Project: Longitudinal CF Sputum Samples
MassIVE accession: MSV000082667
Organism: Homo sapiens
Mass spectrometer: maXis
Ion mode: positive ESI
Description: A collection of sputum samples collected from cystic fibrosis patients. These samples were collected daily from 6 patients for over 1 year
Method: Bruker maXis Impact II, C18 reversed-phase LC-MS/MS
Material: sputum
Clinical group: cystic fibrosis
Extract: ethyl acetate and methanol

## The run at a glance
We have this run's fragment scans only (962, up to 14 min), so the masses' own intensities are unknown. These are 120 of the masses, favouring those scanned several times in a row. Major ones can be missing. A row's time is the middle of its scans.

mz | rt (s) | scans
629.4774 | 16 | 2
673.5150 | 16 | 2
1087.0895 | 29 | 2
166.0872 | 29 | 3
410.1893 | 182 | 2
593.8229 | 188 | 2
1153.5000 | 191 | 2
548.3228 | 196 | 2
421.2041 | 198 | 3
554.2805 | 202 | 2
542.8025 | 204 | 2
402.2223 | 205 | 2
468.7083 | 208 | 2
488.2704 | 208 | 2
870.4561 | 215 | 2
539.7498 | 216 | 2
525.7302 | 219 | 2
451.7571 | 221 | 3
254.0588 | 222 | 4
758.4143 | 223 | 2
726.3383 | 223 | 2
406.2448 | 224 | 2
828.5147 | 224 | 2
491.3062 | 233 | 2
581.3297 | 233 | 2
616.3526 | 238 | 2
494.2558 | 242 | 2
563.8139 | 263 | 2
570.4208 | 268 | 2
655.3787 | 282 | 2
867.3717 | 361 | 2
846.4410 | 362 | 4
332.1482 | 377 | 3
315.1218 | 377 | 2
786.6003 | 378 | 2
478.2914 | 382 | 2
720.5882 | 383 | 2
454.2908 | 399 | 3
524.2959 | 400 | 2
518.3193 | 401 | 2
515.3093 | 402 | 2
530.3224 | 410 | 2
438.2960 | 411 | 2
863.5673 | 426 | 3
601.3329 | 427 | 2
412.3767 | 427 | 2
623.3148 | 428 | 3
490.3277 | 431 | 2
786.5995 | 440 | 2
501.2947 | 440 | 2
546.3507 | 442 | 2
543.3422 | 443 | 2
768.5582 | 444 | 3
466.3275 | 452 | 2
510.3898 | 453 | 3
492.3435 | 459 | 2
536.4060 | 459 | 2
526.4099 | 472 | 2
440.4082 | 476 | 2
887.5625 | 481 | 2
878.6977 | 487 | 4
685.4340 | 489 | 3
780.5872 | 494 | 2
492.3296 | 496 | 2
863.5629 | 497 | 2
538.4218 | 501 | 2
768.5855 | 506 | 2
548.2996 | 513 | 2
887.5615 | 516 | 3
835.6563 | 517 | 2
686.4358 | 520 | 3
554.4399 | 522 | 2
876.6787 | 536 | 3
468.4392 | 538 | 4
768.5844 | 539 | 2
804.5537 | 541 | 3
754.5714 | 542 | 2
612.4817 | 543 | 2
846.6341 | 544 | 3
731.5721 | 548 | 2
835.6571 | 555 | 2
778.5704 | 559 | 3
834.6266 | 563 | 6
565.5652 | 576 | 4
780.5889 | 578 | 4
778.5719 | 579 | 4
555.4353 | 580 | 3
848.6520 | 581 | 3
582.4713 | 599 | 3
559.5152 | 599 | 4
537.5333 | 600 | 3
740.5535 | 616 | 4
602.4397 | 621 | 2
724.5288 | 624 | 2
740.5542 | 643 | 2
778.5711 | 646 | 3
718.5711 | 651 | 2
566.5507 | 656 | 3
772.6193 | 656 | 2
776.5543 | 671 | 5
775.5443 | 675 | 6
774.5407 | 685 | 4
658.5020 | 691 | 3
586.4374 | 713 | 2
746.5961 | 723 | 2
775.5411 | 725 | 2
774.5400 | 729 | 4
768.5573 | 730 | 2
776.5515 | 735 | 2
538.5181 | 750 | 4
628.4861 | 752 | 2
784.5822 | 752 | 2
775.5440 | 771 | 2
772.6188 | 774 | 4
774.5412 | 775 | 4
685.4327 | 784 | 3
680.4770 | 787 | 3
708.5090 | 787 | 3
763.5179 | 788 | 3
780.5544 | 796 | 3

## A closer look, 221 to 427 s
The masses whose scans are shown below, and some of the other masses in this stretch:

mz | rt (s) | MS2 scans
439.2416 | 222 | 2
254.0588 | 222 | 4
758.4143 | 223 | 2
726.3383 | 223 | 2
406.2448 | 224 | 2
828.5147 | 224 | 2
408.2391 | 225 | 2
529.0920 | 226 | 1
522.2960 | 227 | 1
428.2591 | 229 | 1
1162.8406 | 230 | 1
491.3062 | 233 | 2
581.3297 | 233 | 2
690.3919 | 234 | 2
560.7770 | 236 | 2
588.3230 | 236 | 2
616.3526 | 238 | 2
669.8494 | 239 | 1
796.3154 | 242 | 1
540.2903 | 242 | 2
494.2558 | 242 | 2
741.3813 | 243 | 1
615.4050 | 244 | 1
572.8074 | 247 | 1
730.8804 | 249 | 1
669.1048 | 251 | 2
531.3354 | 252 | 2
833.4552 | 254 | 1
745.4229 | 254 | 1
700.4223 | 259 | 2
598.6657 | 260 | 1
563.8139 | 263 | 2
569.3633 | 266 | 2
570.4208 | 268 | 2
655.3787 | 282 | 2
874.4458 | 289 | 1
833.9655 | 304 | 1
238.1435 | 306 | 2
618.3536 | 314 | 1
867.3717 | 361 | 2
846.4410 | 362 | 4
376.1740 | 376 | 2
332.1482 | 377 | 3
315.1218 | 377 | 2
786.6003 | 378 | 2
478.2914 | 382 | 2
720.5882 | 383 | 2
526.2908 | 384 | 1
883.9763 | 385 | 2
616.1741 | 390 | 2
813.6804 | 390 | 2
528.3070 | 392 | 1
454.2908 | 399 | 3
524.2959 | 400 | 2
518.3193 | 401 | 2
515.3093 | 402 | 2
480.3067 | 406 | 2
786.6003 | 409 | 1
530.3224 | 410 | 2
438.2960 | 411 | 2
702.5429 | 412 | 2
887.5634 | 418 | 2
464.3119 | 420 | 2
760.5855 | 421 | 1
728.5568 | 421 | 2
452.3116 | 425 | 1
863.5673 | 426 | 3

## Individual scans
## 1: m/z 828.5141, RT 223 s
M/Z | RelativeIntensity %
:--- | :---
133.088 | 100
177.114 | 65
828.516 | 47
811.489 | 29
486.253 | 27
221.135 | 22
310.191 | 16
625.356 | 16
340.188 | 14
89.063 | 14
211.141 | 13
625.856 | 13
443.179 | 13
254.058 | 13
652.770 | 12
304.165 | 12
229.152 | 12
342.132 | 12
Best ion formula, uncertain: C36H78NO19+.
Fragment ions: 177.114 = C11H15NO+•; 304.165 = C18H24O4+•; 310.191 = C21H26O2+•; 340.188 = C18H28O6+•; 342.132 = C19H20NO5+; 811.489 = C36H75O19+ loss of NH3; 828.516 = precursor

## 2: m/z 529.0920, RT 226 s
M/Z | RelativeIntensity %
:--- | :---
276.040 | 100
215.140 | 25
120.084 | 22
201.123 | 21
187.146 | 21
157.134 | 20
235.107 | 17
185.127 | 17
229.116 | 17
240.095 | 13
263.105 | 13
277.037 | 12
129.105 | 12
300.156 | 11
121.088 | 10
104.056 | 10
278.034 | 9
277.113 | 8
Ion C20H22N6NaO6S2+, likely [2M+Na]+ of C10H11N3O3S; structure open. Class: Benzene and substituted derivatives. This ion alone may not settle the call.
Fragment ions: 120.084 = C5H14NS+; 157.134 = C8H17N2O+; 201.123 = C9H17N2O3+; 235.107 = C12H15N2O3+

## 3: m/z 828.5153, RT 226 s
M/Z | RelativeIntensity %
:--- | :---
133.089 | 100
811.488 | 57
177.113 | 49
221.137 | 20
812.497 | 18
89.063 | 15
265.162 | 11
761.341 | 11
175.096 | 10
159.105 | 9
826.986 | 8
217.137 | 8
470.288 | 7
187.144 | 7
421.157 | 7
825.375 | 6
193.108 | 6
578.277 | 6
Best ion formula, uncertain: C36H78NO19+.
Fragment ions: 175.096 = C8H15O4+; 177.113 = C11H15NO+•; 221.137 = C10H21O5+; 811.488 = C36H75O19+ loss of NH3

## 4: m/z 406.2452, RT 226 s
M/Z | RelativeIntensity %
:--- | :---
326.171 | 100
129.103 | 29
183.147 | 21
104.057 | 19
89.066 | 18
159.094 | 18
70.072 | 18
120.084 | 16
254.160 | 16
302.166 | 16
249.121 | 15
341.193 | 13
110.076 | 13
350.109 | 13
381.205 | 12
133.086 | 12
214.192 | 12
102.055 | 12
Low-mass fragments fit 133.086 C6H13O3+, 102.055 C4H8NO2+.

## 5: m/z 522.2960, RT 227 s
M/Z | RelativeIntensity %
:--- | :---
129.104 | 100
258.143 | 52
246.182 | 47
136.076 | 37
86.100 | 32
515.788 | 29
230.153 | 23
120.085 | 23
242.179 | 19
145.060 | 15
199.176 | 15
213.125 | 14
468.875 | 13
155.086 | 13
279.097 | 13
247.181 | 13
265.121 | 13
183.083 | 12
Low-mass fragments fit 155.086 C12H11+, 145.060 C5H9N2O3+, 136.076 C8H10NO+.

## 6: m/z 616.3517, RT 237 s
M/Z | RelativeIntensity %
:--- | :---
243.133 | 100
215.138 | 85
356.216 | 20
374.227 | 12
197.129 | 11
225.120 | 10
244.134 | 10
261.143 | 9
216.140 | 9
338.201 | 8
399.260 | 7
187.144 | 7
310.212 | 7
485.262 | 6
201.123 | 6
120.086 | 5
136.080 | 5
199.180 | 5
Ion C28H50N5O10+, likely [M+H]+ of C28H49N5O10; structure open.
Fragment ions: 187.144 = C9H19N2O2+; 197.129 = C10H17N2O2+; 199.180 = C11H23N2O+; 201.123 = C9H17N2O3+; 215.138 = C10H19N2O3+; 243.133 = C11H19N2O4+; 261.143 = C11H21N2O5+; 310.212 = C16H28N3O3+; 338.201 = C12H28N5O6+; 356.216 = C17H30N3O5+; 374.227 = C17H32N3O6+; 485.262 = C27H37N2O6+

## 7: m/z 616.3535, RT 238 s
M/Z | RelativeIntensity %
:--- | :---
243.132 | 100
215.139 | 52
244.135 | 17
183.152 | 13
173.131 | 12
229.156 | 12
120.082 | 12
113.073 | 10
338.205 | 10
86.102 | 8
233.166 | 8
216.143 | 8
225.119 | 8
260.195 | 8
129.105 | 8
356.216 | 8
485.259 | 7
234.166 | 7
Ion C28H50N5O10+, likely [M+H]+ of C28H49N5O10; structure open. This scan alone may not settle the call.
Fragment ions: 215.139 = C10H19N2O3+; 225.119 = C6H17N4O5+; 229.156 = C14H19N3+•; 243.132 = C11H19N2O4+; 260.195 = C12H26N3O3+; 338.205 = C17H28N3O4+; 356.216 = C17H30N3O5+; 485.259 = C22H37N4O8+ loss of C6H13NO2

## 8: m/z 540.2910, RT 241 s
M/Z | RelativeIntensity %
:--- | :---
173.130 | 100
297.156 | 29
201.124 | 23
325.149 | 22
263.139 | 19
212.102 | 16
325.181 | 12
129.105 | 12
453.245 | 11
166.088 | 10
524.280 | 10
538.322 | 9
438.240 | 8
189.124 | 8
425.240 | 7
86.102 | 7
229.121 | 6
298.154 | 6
Candidate ion formulas, none certain: C29H43NNaO7+, score 0.12.

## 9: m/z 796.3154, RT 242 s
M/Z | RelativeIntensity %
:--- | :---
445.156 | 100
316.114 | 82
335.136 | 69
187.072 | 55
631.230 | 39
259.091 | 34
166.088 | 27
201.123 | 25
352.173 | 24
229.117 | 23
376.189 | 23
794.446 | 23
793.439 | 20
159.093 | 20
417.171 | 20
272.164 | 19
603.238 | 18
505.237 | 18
Not annotated.

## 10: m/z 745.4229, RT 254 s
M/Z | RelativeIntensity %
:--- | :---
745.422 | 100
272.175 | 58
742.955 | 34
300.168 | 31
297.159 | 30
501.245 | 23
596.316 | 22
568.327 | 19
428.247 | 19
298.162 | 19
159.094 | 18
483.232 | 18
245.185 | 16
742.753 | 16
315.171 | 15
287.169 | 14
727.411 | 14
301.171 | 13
Ion C36H57N8O9+, likely [M+H]+ of C36H56N8O9; structure open.
Fragment ions: 245.185 = C12H25N2O3+; 272.175 = C16H22N3O+; 287.169 = C10H21N7O3+•; 297.159 = C18H21N2O2+; 596.316 = C30H42N7O6+ loss of C6H15NO3; 727.411 = C36H55N8O8+ loss of H2O; 745.422 = precursor

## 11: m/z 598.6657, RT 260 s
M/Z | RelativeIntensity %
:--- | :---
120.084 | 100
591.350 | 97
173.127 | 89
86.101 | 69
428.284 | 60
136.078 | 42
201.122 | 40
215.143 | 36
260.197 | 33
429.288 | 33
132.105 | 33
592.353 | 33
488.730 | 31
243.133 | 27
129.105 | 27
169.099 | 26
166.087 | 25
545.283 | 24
No confident match or formula.

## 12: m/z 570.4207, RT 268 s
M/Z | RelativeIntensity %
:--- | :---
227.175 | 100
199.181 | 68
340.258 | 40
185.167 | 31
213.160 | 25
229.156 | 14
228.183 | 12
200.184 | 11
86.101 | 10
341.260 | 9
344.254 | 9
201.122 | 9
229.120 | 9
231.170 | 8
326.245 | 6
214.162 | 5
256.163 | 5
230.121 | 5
Ion C29H56N5O6+, likely [M+H]+ of C29H55N5O6; structure open.
Fragment ions: 199.181 = C11H23N2O+; 201.122 = C9H17N2O3+; 213.160 = C11H21N2O2+; 227.175 = C12H23N2O2+; 229.156 = C14H19N3+•; 231.170 = C11H23N2O3+; 340.258 = C18H34N3O3+; 344.254 = C17H34N3O4+

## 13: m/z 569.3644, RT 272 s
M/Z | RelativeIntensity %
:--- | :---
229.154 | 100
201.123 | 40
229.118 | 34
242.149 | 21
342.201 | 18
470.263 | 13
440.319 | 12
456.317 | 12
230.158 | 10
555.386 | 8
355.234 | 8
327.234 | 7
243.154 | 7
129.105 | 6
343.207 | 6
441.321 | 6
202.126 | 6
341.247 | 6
Best ion formula, uncertain: C27H49N6O7+. This scan alone may not settle the call.
Fragment ions: 201.123 = C9H17N2O3+; 229.154 = C11H21N2O3+; 242.149 = C11H20N3O3+; 327.234 = C11H31N6O5+; 341.247 = C23H33O2+; 342.201 = C16H28N3O5+; 355.234 = C17H31N4O4+; 456.317 = C22H42N5O5+ loss of C5H7NO2

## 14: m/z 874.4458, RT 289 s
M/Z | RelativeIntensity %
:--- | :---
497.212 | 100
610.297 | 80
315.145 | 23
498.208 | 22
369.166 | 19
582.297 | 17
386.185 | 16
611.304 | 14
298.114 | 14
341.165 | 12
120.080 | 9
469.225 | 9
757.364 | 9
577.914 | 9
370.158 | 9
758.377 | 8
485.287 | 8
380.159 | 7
Low-mass fragments fit 120.080 C8H10N+.

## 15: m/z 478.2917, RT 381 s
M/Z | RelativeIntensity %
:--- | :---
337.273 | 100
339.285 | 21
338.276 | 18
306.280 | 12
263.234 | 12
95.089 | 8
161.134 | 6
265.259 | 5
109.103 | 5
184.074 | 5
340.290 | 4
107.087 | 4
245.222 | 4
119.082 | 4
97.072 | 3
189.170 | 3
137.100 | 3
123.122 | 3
[M+H]+ of LPE 18:2, C23H44NO7P (rule-based lipid annotation). The chain is known only by its carbons and double bonds.
Fragment ions: 306.280 = C20H36NO+ loss of C3H9O6P; 337.273 = C21H37O3+ loss of C2H8NO4P

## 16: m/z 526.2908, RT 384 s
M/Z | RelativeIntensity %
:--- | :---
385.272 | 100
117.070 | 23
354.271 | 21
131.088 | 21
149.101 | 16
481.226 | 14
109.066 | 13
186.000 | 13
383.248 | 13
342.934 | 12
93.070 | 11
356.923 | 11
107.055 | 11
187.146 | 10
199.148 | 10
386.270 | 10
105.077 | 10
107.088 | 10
LPE 22:6, C27H44NO7P, [M+H]+; lysophosphatidylethanolamine by its class-specific fragments.
Fragment ions: 93.070 = C7H9+; 117.070 = C9H9+; 199.148 = C15H19+; 385.272 = C25H37O3+ loss of C2H8NO4P

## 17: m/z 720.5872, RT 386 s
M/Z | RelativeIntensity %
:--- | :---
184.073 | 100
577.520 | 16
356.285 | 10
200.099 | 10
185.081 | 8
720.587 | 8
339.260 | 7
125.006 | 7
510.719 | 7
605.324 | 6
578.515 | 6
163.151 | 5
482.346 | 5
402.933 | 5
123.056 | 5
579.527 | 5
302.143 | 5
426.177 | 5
[M+H]+ of PC O-32:0, C40H82NO7P (rule-based lipid annotation).
Fragment ions: 185.081 = C9H13O4+; 577.520 = C37H69O4+; 720.587 = precursor

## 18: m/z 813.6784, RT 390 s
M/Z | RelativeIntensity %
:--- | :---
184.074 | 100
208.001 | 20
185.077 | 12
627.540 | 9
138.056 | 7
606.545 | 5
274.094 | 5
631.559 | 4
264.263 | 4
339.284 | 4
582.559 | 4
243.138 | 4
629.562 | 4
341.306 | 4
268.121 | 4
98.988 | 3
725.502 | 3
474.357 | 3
SM 42:2;O2, C47H93N2O6P, [M+H]+; sphingomyelin by its class-specific fragments. Sum composition; the individual chains are not resolved.
Fragment ions: 208.001 = C5H7NO6P+

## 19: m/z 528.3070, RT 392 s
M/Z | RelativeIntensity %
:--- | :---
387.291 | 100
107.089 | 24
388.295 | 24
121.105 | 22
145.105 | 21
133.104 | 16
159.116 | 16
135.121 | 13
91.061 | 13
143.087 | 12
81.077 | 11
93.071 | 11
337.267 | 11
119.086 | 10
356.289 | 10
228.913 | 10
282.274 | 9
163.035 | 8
Level 3: LPE 22:5 | C27H46NO7P | [M+H]+. Double-bond position and branching are not determined.
Fragment ions: 119.086 = C9H11+; 159.116 = C12H15+

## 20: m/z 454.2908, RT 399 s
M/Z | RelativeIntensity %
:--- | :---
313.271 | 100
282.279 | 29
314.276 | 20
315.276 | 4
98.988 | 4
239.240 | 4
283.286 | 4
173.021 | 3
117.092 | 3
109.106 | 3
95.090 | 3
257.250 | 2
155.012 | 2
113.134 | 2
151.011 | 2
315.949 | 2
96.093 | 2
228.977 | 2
Lipid: LPE 16:0 (C21H44NO7P, [M+H]+). Branching and the place of the chain on the backbone are not determined.
Fragment ions: 282.279 = C18H36NO+ loss of C3H9O6P; 313.271 = C19H37O3+ loss of C2H8NO4P

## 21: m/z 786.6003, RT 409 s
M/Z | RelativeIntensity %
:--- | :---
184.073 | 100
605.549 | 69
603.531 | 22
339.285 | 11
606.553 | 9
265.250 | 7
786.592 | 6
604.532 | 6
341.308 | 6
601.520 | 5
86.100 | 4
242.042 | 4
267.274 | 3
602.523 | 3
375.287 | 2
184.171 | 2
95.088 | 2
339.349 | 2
phosphatidylcholine; PC 36:2; C44H84NO8P; [M+H]+.
Fragment ions: 603.531 = C39H71O4+ loss of C5H14NO4P; 605.549 = C39H73O4+ loss of C5H12NO4P; 786.592 = precursor

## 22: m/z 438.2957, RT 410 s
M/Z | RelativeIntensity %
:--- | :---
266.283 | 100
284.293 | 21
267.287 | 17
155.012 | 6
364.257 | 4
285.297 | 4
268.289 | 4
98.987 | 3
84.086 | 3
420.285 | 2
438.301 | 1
C21H44NO6P, seen as [M+H]+: LPE O-16:1. The chain is known only by its carbons and double bonds.
Fragment ions: 266.283 = C18H36N+ loss of C3H9O6P; 284.293 = C18H38NO+ loss of C3H7O5P; 420.285 = C21H43NO5P+ loss of H2O; 438.301 = precursor

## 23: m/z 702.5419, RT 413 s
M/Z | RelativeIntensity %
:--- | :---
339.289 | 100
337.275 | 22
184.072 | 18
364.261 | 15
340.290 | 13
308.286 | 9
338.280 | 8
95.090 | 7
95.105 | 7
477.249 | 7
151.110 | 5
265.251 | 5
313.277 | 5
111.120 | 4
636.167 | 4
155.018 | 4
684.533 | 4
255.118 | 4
Composition C39H77NO7P+; not identified further.
Fragment ions: 151.110 = C10H15O+; 265.251 = C18H33O+; 339.289 = C21H39O3+; 684.533 = C39H75NO6P+ loss of H2O

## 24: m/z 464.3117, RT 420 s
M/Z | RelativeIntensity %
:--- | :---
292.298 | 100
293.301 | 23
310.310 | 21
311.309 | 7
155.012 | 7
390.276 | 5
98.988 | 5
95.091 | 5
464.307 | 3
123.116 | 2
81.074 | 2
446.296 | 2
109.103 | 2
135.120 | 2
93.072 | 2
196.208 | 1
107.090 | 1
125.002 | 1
C23H46NO6P, seen as [M+H]+: LPE O-18:2.
Fragment ions: 292.298 = C20H38N+ loss of C3H9O6P; 310.310 = C20H40NO+ loss of C3H7O5P; 390.276 = C20H41NO4P+ loss of C3H6O2

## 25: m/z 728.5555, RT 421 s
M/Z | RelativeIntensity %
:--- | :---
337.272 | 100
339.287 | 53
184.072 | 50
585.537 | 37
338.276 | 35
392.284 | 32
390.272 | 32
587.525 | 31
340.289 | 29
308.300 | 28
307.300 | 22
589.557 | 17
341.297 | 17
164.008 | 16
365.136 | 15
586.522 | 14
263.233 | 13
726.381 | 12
Composition C41H79NO7P+; not identified further.
Fragment ions: 307.300 = C21H39O+; 337.272 = C21H37O3+; 339.287 = C21H39O3+; 585.537 = C36H74O3P+ loss of C5H5NO4; 589.557 = C39H73O3+ loss of C2H6NO4P

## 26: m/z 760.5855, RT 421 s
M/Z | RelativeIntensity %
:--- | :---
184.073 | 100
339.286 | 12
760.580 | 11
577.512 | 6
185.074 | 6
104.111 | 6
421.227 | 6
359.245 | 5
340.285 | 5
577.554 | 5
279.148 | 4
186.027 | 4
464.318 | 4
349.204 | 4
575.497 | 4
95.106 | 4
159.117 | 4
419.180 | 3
Lipid: PC 34:1 (C42H82NO8P, [M+H]+).
Fragment ions: 340.285 = C20H38NO3+; 577.554 = C38H73O3+ loss of C4H10NO5P; 760.580 = precursor

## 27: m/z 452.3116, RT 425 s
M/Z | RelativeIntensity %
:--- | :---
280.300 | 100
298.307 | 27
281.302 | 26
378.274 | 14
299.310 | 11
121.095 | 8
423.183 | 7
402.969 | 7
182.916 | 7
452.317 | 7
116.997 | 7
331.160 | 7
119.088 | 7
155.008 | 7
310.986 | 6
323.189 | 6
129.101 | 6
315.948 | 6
Composition C22H47NO6P+; not identified further.
Fragment ions: 280.300 = C19H38N+ loss of C3H9O6P; 452.317 = precursor

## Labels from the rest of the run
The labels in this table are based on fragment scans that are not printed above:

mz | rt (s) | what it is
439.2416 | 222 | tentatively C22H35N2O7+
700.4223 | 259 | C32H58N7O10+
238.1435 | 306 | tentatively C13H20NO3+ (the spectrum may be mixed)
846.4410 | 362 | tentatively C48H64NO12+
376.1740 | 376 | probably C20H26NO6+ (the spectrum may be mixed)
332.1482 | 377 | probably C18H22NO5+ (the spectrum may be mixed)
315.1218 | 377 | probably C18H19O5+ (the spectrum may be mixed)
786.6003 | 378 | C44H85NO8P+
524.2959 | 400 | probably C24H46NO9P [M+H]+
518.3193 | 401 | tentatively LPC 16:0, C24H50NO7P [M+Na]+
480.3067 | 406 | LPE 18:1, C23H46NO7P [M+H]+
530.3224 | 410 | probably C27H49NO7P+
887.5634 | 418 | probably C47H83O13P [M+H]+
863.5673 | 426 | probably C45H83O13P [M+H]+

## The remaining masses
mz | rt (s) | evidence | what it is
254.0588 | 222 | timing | probably [M+H]+ of the molecule that gives 529.0920 (C10H11N3O3S)
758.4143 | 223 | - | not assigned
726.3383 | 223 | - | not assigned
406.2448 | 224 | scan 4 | not assigned
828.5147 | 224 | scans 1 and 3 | tentatively C36H78NO19+, in a PEG-type series, so probably a contaminant
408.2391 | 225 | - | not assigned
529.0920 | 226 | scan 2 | probably C10H11N3O3S [2M+Na]+
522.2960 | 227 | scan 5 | not assigned
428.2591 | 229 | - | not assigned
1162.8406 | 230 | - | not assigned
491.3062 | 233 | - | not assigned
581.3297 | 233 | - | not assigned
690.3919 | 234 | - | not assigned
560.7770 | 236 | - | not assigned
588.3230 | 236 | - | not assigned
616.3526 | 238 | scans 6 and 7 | probably C28H49N5O10 [M+H]+
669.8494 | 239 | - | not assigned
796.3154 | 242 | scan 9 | not assigned
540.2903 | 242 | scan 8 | not assigned
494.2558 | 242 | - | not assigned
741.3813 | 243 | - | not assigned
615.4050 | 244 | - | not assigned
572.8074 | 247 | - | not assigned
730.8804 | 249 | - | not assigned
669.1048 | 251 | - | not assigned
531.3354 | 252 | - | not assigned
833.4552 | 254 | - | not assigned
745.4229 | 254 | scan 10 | probably C36H56N8O9 [M+H]+
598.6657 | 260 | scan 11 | not assigned
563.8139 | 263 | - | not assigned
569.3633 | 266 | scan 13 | tentatively C27H49N6O7+
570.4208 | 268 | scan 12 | probably C29H55N5O6 [M+H]+
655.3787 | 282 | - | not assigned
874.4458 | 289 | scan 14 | not assigned
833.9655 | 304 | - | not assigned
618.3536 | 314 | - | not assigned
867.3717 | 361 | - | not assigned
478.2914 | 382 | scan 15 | LPE 18:2, C23H44NO7P [M+H]+
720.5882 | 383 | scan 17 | PC O-32:0, C40H82NO7P [M+H]+
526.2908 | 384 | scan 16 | LPE 22:6, C27H44NO7P [M+H]+
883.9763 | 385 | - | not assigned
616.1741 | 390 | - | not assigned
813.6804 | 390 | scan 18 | SM 42:2;O2, C47H93N2O6P [M+H]+
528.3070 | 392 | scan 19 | LPE 22:5, C27H46NO7P [M+H]+
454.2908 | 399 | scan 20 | LPE 16:0, C21H44NO7P [M+H]+
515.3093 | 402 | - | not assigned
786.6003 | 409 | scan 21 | PC 36:2, C44H84NO8P [M+H]+
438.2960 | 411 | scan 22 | putatively LPE O-16:1, C21H44NO6P [M+H]+
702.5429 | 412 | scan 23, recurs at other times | C39H77NO7P+ (perhaps background, or a peak's tail)
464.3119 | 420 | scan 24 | putatively LPE O-18:2, C23H46NO6P [M+H]+
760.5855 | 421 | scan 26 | PC 34:1, C42H82NO8P [M+H]+
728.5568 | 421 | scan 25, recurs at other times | C41H79NO7P+ (perhaps background, or a peak's tail)
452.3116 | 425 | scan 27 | C22H47NO6P+

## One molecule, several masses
- At 226 s, 2 masses probably come from one molecule, C10H11N3O3S: 529.0920 [2M+Na]+ and 254.0588 [M+H]+.